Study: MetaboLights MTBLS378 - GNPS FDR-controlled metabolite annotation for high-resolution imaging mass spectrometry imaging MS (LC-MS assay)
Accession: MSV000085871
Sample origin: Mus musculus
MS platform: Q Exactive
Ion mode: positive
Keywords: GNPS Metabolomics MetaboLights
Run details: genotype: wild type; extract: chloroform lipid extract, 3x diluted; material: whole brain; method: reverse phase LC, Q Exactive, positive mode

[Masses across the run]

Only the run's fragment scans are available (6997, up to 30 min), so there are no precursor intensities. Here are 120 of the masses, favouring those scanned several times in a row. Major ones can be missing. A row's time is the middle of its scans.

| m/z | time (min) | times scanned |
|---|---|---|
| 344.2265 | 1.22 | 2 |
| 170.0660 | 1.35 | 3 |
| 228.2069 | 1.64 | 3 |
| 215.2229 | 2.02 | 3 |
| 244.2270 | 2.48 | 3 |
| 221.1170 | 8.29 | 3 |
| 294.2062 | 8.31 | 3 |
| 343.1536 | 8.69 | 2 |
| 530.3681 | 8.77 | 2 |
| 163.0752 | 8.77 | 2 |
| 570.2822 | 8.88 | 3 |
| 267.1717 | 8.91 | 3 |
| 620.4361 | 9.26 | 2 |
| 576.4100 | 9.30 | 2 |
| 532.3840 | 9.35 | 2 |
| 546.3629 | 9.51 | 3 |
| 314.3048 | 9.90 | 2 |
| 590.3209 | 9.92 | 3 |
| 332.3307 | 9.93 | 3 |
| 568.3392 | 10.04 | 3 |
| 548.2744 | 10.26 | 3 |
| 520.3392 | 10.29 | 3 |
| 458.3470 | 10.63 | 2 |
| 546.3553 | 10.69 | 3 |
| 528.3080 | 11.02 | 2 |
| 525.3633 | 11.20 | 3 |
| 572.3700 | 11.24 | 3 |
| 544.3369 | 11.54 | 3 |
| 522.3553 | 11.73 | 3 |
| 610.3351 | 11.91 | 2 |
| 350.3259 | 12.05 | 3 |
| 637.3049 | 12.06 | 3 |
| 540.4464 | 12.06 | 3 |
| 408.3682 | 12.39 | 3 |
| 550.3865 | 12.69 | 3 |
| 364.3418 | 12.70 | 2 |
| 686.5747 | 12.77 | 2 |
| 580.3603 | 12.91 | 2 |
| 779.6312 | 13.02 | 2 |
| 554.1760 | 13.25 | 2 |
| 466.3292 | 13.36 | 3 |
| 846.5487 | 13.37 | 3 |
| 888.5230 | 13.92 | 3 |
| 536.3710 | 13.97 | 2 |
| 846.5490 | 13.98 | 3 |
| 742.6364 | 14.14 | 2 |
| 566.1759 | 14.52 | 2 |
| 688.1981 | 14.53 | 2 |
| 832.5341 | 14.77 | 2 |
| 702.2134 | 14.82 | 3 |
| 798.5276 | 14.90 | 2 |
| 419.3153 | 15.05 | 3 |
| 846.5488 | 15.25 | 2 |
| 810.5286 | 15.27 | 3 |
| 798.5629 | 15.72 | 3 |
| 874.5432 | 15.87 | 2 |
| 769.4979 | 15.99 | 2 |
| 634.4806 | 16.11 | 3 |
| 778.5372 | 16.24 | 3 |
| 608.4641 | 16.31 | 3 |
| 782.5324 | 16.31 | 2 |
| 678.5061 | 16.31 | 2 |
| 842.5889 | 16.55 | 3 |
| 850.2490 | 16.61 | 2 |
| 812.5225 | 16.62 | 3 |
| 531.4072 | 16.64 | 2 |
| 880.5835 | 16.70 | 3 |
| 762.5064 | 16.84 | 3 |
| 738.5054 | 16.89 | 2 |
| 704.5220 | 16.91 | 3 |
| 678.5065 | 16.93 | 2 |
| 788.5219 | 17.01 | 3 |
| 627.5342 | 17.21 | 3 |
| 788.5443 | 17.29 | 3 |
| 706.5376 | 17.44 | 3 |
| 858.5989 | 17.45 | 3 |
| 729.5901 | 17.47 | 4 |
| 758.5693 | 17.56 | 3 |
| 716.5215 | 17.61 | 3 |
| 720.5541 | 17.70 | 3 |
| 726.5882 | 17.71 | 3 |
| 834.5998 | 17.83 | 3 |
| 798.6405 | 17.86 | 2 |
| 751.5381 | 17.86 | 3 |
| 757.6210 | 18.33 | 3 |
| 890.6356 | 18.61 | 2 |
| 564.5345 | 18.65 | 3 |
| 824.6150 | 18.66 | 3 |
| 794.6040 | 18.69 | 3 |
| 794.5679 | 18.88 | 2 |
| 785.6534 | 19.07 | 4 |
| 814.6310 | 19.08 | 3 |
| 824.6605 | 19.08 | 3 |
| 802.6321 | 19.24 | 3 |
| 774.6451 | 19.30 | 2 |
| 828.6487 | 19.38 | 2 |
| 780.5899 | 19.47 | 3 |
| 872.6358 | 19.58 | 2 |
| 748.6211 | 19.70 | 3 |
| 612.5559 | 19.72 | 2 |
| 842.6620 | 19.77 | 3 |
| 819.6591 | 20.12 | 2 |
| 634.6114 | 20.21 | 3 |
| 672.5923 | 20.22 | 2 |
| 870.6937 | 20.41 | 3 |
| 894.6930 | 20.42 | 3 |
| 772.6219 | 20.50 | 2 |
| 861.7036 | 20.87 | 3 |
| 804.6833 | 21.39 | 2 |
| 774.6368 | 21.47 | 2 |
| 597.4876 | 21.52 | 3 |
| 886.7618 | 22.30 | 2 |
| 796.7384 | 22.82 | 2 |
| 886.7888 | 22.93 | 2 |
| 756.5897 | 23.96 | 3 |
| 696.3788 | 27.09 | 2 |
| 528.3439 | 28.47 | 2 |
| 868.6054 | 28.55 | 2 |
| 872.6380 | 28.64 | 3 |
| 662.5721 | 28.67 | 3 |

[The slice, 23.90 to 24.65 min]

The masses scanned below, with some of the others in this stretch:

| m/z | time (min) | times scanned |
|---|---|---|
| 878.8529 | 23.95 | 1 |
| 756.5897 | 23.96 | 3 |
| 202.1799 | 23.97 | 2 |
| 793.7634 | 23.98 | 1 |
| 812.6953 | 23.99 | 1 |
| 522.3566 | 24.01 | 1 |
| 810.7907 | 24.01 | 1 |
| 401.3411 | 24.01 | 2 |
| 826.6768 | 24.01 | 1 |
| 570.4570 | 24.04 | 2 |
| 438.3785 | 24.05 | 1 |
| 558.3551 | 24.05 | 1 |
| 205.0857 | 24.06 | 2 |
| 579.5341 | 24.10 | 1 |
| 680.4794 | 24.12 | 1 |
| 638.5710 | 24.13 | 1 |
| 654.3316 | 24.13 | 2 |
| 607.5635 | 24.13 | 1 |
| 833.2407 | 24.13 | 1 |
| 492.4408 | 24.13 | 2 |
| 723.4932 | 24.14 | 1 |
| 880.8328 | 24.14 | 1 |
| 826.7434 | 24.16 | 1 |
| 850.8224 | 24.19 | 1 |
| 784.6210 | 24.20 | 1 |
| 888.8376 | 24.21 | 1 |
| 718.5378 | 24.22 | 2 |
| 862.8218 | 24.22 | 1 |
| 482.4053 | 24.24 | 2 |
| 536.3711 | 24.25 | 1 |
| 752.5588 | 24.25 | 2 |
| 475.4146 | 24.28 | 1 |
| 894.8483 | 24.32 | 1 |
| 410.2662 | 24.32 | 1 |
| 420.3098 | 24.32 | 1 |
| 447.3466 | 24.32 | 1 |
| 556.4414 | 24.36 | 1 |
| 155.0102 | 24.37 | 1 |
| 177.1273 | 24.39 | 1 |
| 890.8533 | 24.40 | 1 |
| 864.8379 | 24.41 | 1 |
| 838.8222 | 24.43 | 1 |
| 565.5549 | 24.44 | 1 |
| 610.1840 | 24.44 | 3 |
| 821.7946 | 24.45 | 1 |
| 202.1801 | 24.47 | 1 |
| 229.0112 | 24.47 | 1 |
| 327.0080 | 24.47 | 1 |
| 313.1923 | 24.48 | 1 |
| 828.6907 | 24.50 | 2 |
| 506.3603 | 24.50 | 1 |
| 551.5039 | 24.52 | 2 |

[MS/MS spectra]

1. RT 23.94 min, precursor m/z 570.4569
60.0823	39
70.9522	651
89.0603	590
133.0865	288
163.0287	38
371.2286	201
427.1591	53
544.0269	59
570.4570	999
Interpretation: C29H64NO9+; most likely C29H60O9 as [M+NH4]+. No structure assigned. Estimated probability 0.90. Class: Organooxygen compounds. This scan alone may not settle the call.
Ranked candidates for C29H60O9 [M+NH4]+: CCCCCCCCCCCC(C)OCCOCCOCCOCCOCCOCCOCCOCCO 23%; CCCCCCCCCCCCCOCCOCCOCCOCCOCCOCCOCCOCCO 13%; CCCCCCCCCCC(CC)OCCOCCOCCOCCOCCOCCOCCOCCO (in silico) 3%; CCCCCCC(CCCCCC)OCCOCCOCCOCCOCCOCCOCCOCCO (in silico) 3%; other 58%
Assigned peaks: 89.0603 C4H9O2+; 133.0865 C6H13O3+; 371.2286 C16H35O9+; 570.4570 precursor

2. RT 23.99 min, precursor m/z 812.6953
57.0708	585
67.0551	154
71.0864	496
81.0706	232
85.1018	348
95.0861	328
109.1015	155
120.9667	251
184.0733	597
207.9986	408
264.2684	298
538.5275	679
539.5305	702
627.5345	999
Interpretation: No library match. Formula: undetermined. By mass alone: 109.1015 C8H13+, 95.0861 C7H11+, 85.1018 C6H13+, 81.0706 C6H9+, 71.0864 C5H11+, 67.0551 C5H7+.

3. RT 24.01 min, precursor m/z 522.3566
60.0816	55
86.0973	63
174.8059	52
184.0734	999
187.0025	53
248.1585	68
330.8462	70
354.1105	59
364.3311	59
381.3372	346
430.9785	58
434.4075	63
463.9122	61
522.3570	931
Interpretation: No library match. Formula: undetermined. By mass alone: 86.0973 C5H12N+, 60.0816 C3H10N+.

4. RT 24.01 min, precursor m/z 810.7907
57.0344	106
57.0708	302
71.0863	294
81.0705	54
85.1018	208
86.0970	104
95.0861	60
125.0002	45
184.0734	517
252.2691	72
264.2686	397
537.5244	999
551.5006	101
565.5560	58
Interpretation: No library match. Formula: undetermined. By mass alone: 95.0861 C7H11+, 86.0970 C5H12N+, 85.1018 C6H13+, 81.0705 C6H9+, 71.0863 C5H11+, 57.0708 C4H9+, 57.0344 C3H5O+.

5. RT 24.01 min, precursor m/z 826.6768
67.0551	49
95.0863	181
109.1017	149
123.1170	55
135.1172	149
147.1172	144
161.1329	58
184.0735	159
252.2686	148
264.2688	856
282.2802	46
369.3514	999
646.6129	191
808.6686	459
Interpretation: Ion formula probably C48H92NO9+. Estimated probability 0.75. Class: Sphingolipids.
Assigned peaks: 67.0551 C5H7+; 95.0863 C7H11+; 109.1017 C8H13+; 123.1170 C9H15+; 135.1172 C10H15+; 147.1172 C11H15+; 161.1329 C12H17+; 252.2686 C17H34N+; 264.2688 C18H34N+; 282.2802 C18H36NO+; 808.6686 C48H90NO8+ (H2O lost)

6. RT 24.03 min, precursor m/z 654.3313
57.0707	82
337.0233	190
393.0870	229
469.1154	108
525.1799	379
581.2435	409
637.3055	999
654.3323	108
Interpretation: Tentatively CC(C)(C)c1ccc(OP2(=O)OCC3(CO2)COP(=O)(Oc2ccc(C(C)(C)C)cc2C(C)(C)C)OC3)c(C(C)(C)C)c1 (C33H50O8P2, [M+NH4]+). Estimated probability 0.65. Class: Organic phosphoric acids and derivatives.
Ranked candidates for C33H50O8P2 [M+NH4]+: CC(C)(C)c1ccc(OP2(=O)OCC3(CO2)COP(=O)(Oc2ccc(C(C)(C)C)cc2C(C)(C)C)OC3)c(C(C)(C)C)c1 65%; other 35%
Assigned peaks: 57.0707 C4H9+; 393.0870 C15H23O8P2+; 581.2435 C29H43O8P2+ (C4H11N lost); 637.3055 C33H51O8P2+ (NH3 lost); 654.3323 precursor

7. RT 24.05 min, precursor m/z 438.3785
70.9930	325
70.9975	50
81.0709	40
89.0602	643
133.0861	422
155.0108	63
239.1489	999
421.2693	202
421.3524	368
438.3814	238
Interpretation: C23H52NO6+; most likely C23H48O6 as [M+NH4]+. No structure assigned. Estimated probability 0.84. Class: Organooxygen compounds.
Ranked candidates for C23H48O6 [M+NH4]+: 2-[2-[2-[2-(2-tridecoxyethoxy)ethoxy]ethoxy]ethoxy]ethanol, CCCCCCCCCCCCCOCCOCCOCCOCCOCCO 25%; other 75%
Assigned peaks: 81.0709 C6H9+; 239.1489 C10H23O6+; 421.3524 C23H49O6+ (NH3 lost); 438.3814 precursor

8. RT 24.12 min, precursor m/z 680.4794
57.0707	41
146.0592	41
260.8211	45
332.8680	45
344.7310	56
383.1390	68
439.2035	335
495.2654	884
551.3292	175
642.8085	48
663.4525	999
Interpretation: Ion formula probably C42H67NO4P+. This ion alone may not settle the call.

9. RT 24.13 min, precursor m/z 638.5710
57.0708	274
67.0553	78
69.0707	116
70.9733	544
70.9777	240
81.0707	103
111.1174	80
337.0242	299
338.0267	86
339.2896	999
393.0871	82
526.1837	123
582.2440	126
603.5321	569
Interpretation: C39H76NO5+; most likely C39H72O5 as [M+NH4]+. No structure assigned.

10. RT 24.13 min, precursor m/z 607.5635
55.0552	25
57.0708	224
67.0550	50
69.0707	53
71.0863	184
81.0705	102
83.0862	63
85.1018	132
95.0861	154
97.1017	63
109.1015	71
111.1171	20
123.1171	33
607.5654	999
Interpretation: C39H75O4+; most likely C39H76O5 as [M+H-H2O]+. No structure assigned. Estimated probability 0.88.
Assigned peaks: 55.0552 C4H7+; 57.0708 C4H9+; 67.0550 C5H7+; 69.0707 C5H9+; 71.0863 C5H11+; 81.0705 C6H9+; 83.0862 C6H11+; 85.1018 C6H13+; 95.0861 C7H11+; 97.1017 C7H13+; 109.1015 C8H13+; 111.1171 C8H15+; 123.1171 C9H15+; 607.5654 precursor

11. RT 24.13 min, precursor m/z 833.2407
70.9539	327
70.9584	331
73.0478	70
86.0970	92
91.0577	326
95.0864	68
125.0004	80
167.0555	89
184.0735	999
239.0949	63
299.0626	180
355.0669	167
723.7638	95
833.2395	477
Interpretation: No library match. Formula: undetermined. By mass alone: 95.0864 C7H11+, 86.0970 C5H12N+.

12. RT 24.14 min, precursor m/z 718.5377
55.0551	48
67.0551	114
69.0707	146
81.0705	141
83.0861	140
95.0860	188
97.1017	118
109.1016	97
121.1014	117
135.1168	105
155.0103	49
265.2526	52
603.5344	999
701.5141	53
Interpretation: Ion formula C39H77NO8P+; adduct and structure open. Estimated probability 0.99. Class: Glycerophospholipids.
Assigned peaks: 55.0551 C4H7+; 67.0551 C5H7+; 69.0707 C5H9+; 81.0705 C6H9+; 83.0861 C6H11+; 95.0860 C7H11+; 97.1017 C7H13+; 109.1016 C8H13+; 121.1014 C9H13+; 135.1168 C10H15+; 155.0103 C3H8O5P+; 265.2526 C18H33O+; 701.5141 C39H74O8P+ (NH3 lost)

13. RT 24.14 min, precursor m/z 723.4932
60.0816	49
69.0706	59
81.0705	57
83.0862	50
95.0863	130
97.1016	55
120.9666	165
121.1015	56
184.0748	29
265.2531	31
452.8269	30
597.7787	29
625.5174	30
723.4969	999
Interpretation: Ion formula probably C39H73NaO8P+.

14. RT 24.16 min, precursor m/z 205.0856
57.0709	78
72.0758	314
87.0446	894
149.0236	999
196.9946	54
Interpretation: [M+H-H2O]+ of C12H14O4; probably Monobutyl phthalate, CCCCOC(=O)c1ccccc1C(=O)O or a near isomer. Estimated probability 0.79.
Ranked candidates for C12H14O4 [M+H-H2O]+: Monobutyl phthalate, CCCCOC(=O)c1ccccc1C(=O)O 46%; other 54%
Assigned peaks: 57.0709 C4H9+; 87.0446 C4H7O2+; 149.0236 C8H5O3+ (C4H8 lost)

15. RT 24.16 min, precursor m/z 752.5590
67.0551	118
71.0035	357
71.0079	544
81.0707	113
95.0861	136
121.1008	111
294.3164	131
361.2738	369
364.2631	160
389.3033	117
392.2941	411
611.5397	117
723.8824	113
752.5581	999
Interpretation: Ion formula C43H79NO7P+; adduct and structure open. Estimated probability 0.99. Class: Glycerophospholipids.
Assigned peaks: 67.0551 C5H7+; 81.0707 C6H9+; 95.0861 C7H11+; 121.1008 C9H13+; 294.3164 C20H40N+; 361.2738 C23H37O3+; 364.2631 C18H39NO4P+; 392.2941 C20H43NO4P+; 611.5397 C41H71O3+; 752.5581 precursor

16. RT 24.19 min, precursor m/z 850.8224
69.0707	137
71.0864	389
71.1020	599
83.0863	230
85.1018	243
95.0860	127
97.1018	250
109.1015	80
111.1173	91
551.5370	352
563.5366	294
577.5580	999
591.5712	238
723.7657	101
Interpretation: C54H108NO5+; most likely C54H104O5 as [M+NH4]+. No structure assigned. Estimated probability 1.00. Class: Glycerolipids.
Assigned peaks: 69.0707 C5H9+; 71.0864 C5H11+; 83.0863 C6H11+; 85.1018 C6H13+; 95.0860 C7H11+; 97.1018 C7H13+; 109.1015 C8H13+; 111.1173 C8H15+; 577.5580 C38H73O3+; 591.5712 C39H75O3+; 723.7657 C51H97N+•

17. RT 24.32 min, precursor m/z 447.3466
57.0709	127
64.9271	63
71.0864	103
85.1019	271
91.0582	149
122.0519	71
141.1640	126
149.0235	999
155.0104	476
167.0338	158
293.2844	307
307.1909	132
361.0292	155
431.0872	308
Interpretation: C28H47O4+; most likely C28H46O4 as [M+H]+. No structure assigned. Estimated probability 0.87.
Assigned peaks: 57.0709 C4H9+; 71.0864 C5H11+; 85.1019 C6H13+; 141.1640 C10H21+; 149.0235 C8H5O3+; 167.0338 C8H7O4+; 293.2844 C20H37O+; 307.1909 C18H27O4+

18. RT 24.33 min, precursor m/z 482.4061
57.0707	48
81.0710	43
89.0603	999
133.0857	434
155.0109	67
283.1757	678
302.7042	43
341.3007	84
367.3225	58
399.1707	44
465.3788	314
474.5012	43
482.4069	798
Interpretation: C25H56NO7+; most likely C25H52O7 as [M+NH4]+. No structure assigned. Estimated probability 0.88. Class: Organooxygen compounds.
Ranked candidates for C25H52O7 [M+NH4]+: CCCCCCCCCCCCCOCCOCCOCCOCCOCCOCCO 28%; CCCCCCCCCCCC(C)OCCOCCOCCOCCOCCOCCO (in silico) 6%; other 66%
Assigned peaks: 57.0707 C4H9+; 81.0710 C6H9+; 283.1757 C12H27O7+; 367.3225 C23H43O3+; 465.3788 C25H53O7+ (NH3 lost); 482.4069 precursor

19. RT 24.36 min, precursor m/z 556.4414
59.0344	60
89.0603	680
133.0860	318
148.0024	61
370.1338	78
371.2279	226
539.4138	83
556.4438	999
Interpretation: [M+NH4]+ of C28H58O9; a weak lead is Octaethylene glycol monododecyl ether, CCCCCCCCCCCCOCCOCCOCCOCCOCCOCCOCCOCCO or something close to it. Estimated probability 0.52. Class: Organooxygen compounds.
Ranked candidates for C28H58O9 [M+NH4]+: Octaethylene glycol monododecyl ether, CCCCCCCCCCCCOCCOCCOCCOCCOCCOCCOCCOCCO 41%; other 59%
Assigned peaks: 89.0603 C4H9O2+; 133.0860 C6H13O3+; 371.2279 C16H35O9+; 556.4438 precursor

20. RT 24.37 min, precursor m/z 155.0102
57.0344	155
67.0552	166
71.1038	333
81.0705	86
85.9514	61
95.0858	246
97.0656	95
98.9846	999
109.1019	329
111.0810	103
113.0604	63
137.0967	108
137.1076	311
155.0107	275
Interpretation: Ion formula C3H8O5P+; adduct and structure open.

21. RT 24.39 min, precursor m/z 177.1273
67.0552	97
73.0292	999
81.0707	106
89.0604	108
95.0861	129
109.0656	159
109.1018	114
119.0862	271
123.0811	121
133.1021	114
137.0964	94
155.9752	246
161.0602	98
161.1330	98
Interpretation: Ion formula C12H17O+; adduct and structure open. Some main peaks are unassigned, so the spectrum may be mixed.

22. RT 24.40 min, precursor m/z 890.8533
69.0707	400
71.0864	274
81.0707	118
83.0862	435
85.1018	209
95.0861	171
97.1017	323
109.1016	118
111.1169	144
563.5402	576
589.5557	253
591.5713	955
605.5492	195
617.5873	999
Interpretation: Ion formula probably C57H112NO5+.
Assigned peaks: 69.0707 C5H9+; 71.0864 C5H11+; 81.0707 C6H9+; 83.0862 C6H11+; 85.1018 C6H13+; 95.0861 C7H11+; 97.1017 C7H13+; 109.1016 C8H13+; 111.1169 C8H15+; 563.5402 C37H71O3+; 589.5557 C39H73O3+; 591.5713 C39H75O3+; 617.5873 C41H77O3+

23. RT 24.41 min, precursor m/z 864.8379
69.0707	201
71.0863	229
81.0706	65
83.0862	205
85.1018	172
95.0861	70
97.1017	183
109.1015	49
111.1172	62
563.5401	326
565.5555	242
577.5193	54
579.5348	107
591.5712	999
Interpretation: C55H110NO5+; most likely C55H106O5 as [M+NH4]+. No structure assigned. Estimated probability 0.98. Class: Glycerolipids.
Assigned peaks: 69.0707 C5H9+; 71.0863 C5H11+; 81.0706 C6H9+; 83.0862 C6H11+; 85.1018 C6H13+; 95.0861 C7H11+; 97.1017 C7H13+; 109.1015 C8H13+; 111.1172 C8H15+; 563.5401 C37H71O3+; 565.5555 C37H73O3+; 579.5348 C37H71O4+; 591.5712 C39H75O3+

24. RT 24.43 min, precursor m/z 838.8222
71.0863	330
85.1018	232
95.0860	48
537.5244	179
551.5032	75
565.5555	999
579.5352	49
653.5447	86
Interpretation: Ion formula probably C53H108NO5+.
Assigned peaks: 71.0863 C5H11+; 85.1018 C6H13+; 95.0860 C7H11+; 537.5244 C35H69O3+; 565.5555 C37H73O3+

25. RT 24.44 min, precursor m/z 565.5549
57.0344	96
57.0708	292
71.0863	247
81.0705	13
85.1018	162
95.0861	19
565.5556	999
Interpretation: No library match. Formula: undetermined. By mass alone: 95.0861 C7H11+, 85.1018 C6H13+, 71.0863 C5H11+.

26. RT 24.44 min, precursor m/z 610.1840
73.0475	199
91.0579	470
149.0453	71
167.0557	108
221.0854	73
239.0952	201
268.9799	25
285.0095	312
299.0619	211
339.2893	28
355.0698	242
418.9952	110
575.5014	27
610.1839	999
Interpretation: Likely siloxane background ion. Estimated probability 0.95.

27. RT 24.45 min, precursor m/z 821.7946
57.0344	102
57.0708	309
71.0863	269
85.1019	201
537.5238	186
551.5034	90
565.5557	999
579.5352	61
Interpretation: Ion formula probably C53H105O5+.
Assigned peaks: 57.0344 C3H5O+; 57.0708 C4H9+; 71.0863 C5H11+; 85.1019 C6H13+; 551.5034 C35H67O4+; 565.5557 C37H73O3+; 579.5352 C37H71O4+

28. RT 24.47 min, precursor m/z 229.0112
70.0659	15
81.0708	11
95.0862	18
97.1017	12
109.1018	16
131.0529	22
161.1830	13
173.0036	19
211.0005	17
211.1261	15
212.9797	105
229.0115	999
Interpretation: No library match. Formula: undetermined. Losses from the precursor: H2O to 211.0005.

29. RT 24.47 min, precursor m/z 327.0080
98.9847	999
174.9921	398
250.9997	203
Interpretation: Ion formula probably C9H19Cl3O4P+.

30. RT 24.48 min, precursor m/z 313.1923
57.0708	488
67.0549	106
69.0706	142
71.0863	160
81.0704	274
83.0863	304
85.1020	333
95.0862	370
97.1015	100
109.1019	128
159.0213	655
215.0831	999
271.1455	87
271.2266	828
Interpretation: Ion formula probably C17H30O3P+. This scan alone may not settle the call. Estimated probability 0.73.
Assigned peaks: 57.0708 C4H9+; 67.0549 C5H7+; 69.0706 C5H9+; 71.0863 C5H11+; 81.0704 C6H9+; 83.0863 C6H11+; 85.1020 C6H13+; 95.0862 C7H11+; 97.1015 C7H13+; 109.1019 C8H13+; 159.0213 C6H8O3P+; 215.0831 C10H16O3P+ (C7H14 lost)

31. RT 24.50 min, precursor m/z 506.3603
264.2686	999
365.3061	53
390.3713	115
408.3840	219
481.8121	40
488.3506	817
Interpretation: Probably CerP 26:1;O2, C26H52NO6P, as [M+H]+. Estimated probability 0.80.
Assigned peaks: 264.2686 C18H34N+; 365.3061 C23H41O3+; 408.3840 C26H50NO2+ (H3PO4 lost); 488.3506 C26H51NO5P+ (H2O lost)

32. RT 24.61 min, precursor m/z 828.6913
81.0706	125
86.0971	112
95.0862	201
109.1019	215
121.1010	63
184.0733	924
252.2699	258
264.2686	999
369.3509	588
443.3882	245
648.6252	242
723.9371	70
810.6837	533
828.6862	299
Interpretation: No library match. Formula: undetermined. Losses from the precursor: H2O to 810.6837. By mass alone: 121.1010 C9H13+, 109.1019 C8H13+, 95.0862 C7H11+, 86.0971 C5H12N+, 81.0706 C6H9+.

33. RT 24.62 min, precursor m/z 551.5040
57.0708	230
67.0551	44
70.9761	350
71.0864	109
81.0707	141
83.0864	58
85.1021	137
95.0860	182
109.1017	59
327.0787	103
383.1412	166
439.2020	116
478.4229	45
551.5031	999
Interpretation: Ion formula probably C35H67O4+. This spectrum alone may not be enough to confirm it. Estimated probability 0.52.
Assigned peaks: 57.0708 C4H9+; 67.0551 C5H7+; 71.0864 C5H11+; 81.0707 C6H9+; 83.0864 C6H11+; 85.1021 C6H13+; 95.0860 C7H11+; 109.1017 C8H13+; 551.5031 precursor

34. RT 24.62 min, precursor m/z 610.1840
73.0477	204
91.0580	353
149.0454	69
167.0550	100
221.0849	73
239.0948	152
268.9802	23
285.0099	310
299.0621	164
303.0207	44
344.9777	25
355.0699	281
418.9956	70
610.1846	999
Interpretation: Likely siloxane background ion. Estimated probability 0.95.

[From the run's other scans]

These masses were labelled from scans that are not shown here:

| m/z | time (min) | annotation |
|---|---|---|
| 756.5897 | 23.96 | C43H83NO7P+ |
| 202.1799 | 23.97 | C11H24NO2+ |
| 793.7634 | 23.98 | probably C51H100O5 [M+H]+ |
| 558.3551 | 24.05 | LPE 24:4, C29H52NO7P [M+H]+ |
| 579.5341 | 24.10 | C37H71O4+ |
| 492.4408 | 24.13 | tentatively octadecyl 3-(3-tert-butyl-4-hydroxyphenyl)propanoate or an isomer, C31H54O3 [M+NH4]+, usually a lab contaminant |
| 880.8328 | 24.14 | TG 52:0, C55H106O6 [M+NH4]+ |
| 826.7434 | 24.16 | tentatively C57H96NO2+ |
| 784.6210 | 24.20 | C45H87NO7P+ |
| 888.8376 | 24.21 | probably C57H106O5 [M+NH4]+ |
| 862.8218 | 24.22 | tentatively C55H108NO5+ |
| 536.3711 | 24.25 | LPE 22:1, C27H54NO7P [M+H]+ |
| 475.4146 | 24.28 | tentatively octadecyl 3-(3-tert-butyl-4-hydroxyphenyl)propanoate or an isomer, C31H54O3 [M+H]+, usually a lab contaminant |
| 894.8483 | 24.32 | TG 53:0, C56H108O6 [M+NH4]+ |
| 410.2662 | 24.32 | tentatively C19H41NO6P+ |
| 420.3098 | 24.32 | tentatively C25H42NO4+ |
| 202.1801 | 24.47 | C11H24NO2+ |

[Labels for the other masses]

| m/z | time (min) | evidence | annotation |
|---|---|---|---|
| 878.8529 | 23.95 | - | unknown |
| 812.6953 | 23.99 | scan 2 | unknown |
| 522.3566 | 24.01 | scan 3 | unknown |
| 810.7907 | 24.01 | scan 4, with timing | probably [M+NH4]+ of the molecule that gives 793.7634 (C51H100O5) |
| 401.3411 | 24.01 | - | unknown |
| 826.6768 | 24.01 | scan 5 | tentatively C48H92NO9+ |
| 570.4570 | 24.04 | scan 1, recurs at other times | probably C29H60O9 [M+NH4]+ (perhaps background, or a peak's tail) |
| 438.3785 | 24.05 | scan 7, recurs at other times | probably C23H48O6 [M+NH4]+ (perhaps background, or a peak's tail) |
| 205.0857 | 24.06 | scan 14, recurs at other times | likely Monobutyl phthalate or an isomer, C12H14O4 [M+H-H2O]+, usually a lab contaminant (perhaps background, or a peak's tail) |
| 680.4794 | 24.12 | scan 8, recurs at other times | tentatively C42H67NO4P+ (perhaps background, or a peak's tail) |
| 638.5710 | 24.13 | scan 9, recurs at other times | probably C39H72O5 [M+NH4]+ (perhaps background, or a peak's tail) |
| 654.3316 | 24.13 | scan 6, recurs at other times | tentatively CC(C)(C)c1ccc(OP2(=O)OCC3(CO2)COP(=O)(Oc2ccc(C(C)(C)C)cc2C(C)(C)C)OC3)c(C(C)(C)C)c1, C33H50O8P2 [M+NH4]+, usually a lab contaminant (perhaps background, or a peak's tail) |
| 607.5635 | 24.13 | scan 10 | probably C39H76O5 [M+H-H2O]+ |
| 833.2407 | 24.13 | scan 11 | unknown |
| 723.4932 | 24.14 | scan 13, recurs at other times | tentatively C39H73NaO8P+ (perhaps background, or a peak's tail) |
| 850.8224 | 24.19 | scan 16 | probably C54H104O5 [M+NH4]+ |
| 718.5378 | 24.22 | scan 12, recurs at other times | C39H77NO8P+ (perhaps background, or a peak's tail) |
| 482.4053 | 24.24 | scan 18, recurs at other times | probably C25H52O7 [M+NH4]+ (perhaps background, or a peak's tail) |
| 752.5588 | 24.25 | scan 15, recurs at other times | C43H79NO7P+ (perhaps background, or a peak's tail) |
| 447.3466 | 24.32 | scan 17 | probably C28H46O4 [M+H]+ |
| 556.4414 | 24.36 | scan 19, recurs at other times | tentatively Octaethylene glycol monododecyl ether or an isomer, C28H58O9 [M+NH4]+, usually a lab contaminant (perhaps background, or a peak's tail) |
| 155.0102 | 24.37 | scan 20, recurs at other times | probably C3H8O5P+ (perhaps background, or a peak's tail) |
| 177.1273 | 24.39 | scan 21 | probably C12H17O+ (the spectrum may be mixed) |
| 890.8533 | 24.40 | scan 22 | tentatively C57H112NO5+ |
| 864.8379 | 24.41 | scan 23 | probably C55H106O5 [M+NH4]+ |
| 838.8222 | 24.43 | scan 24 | tentatively C53H108NO5+ |
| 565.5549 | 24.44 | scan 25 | unknown |
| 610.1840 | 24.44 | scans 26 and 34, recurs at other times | probably a siloxane background ion (perhaps background, or a peak's tail) |
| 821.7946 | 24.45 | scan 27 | tentatively C53H105O5+ |
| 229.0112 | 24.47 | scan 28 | unknown |
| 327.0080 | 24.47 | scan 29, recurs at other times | tentatively C9H19Cl3O4P+ (perhaps background, or a peak's tail) |
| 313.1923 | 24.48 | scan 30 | tentatively C17H30O3P+ |
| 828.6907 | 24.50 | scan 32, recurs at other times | unknown (perhaps background, or a peak's tail) |
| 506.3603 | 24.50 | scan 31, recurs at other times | likely CerP 26:1;O2, C26H52NO6P [M+H]+, often an added standard (perhaps background, or a peak's tail) |
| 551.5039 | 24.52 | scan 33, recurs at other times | tentatively C35H67O4+ (perhaps background, or a peak's tail) |

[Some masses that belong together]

- At 23.98 min, 2 masses probably come from one molecule, C51H100O5: 793.7634 [M+H]+ and 810.7907 [M+NH4]+.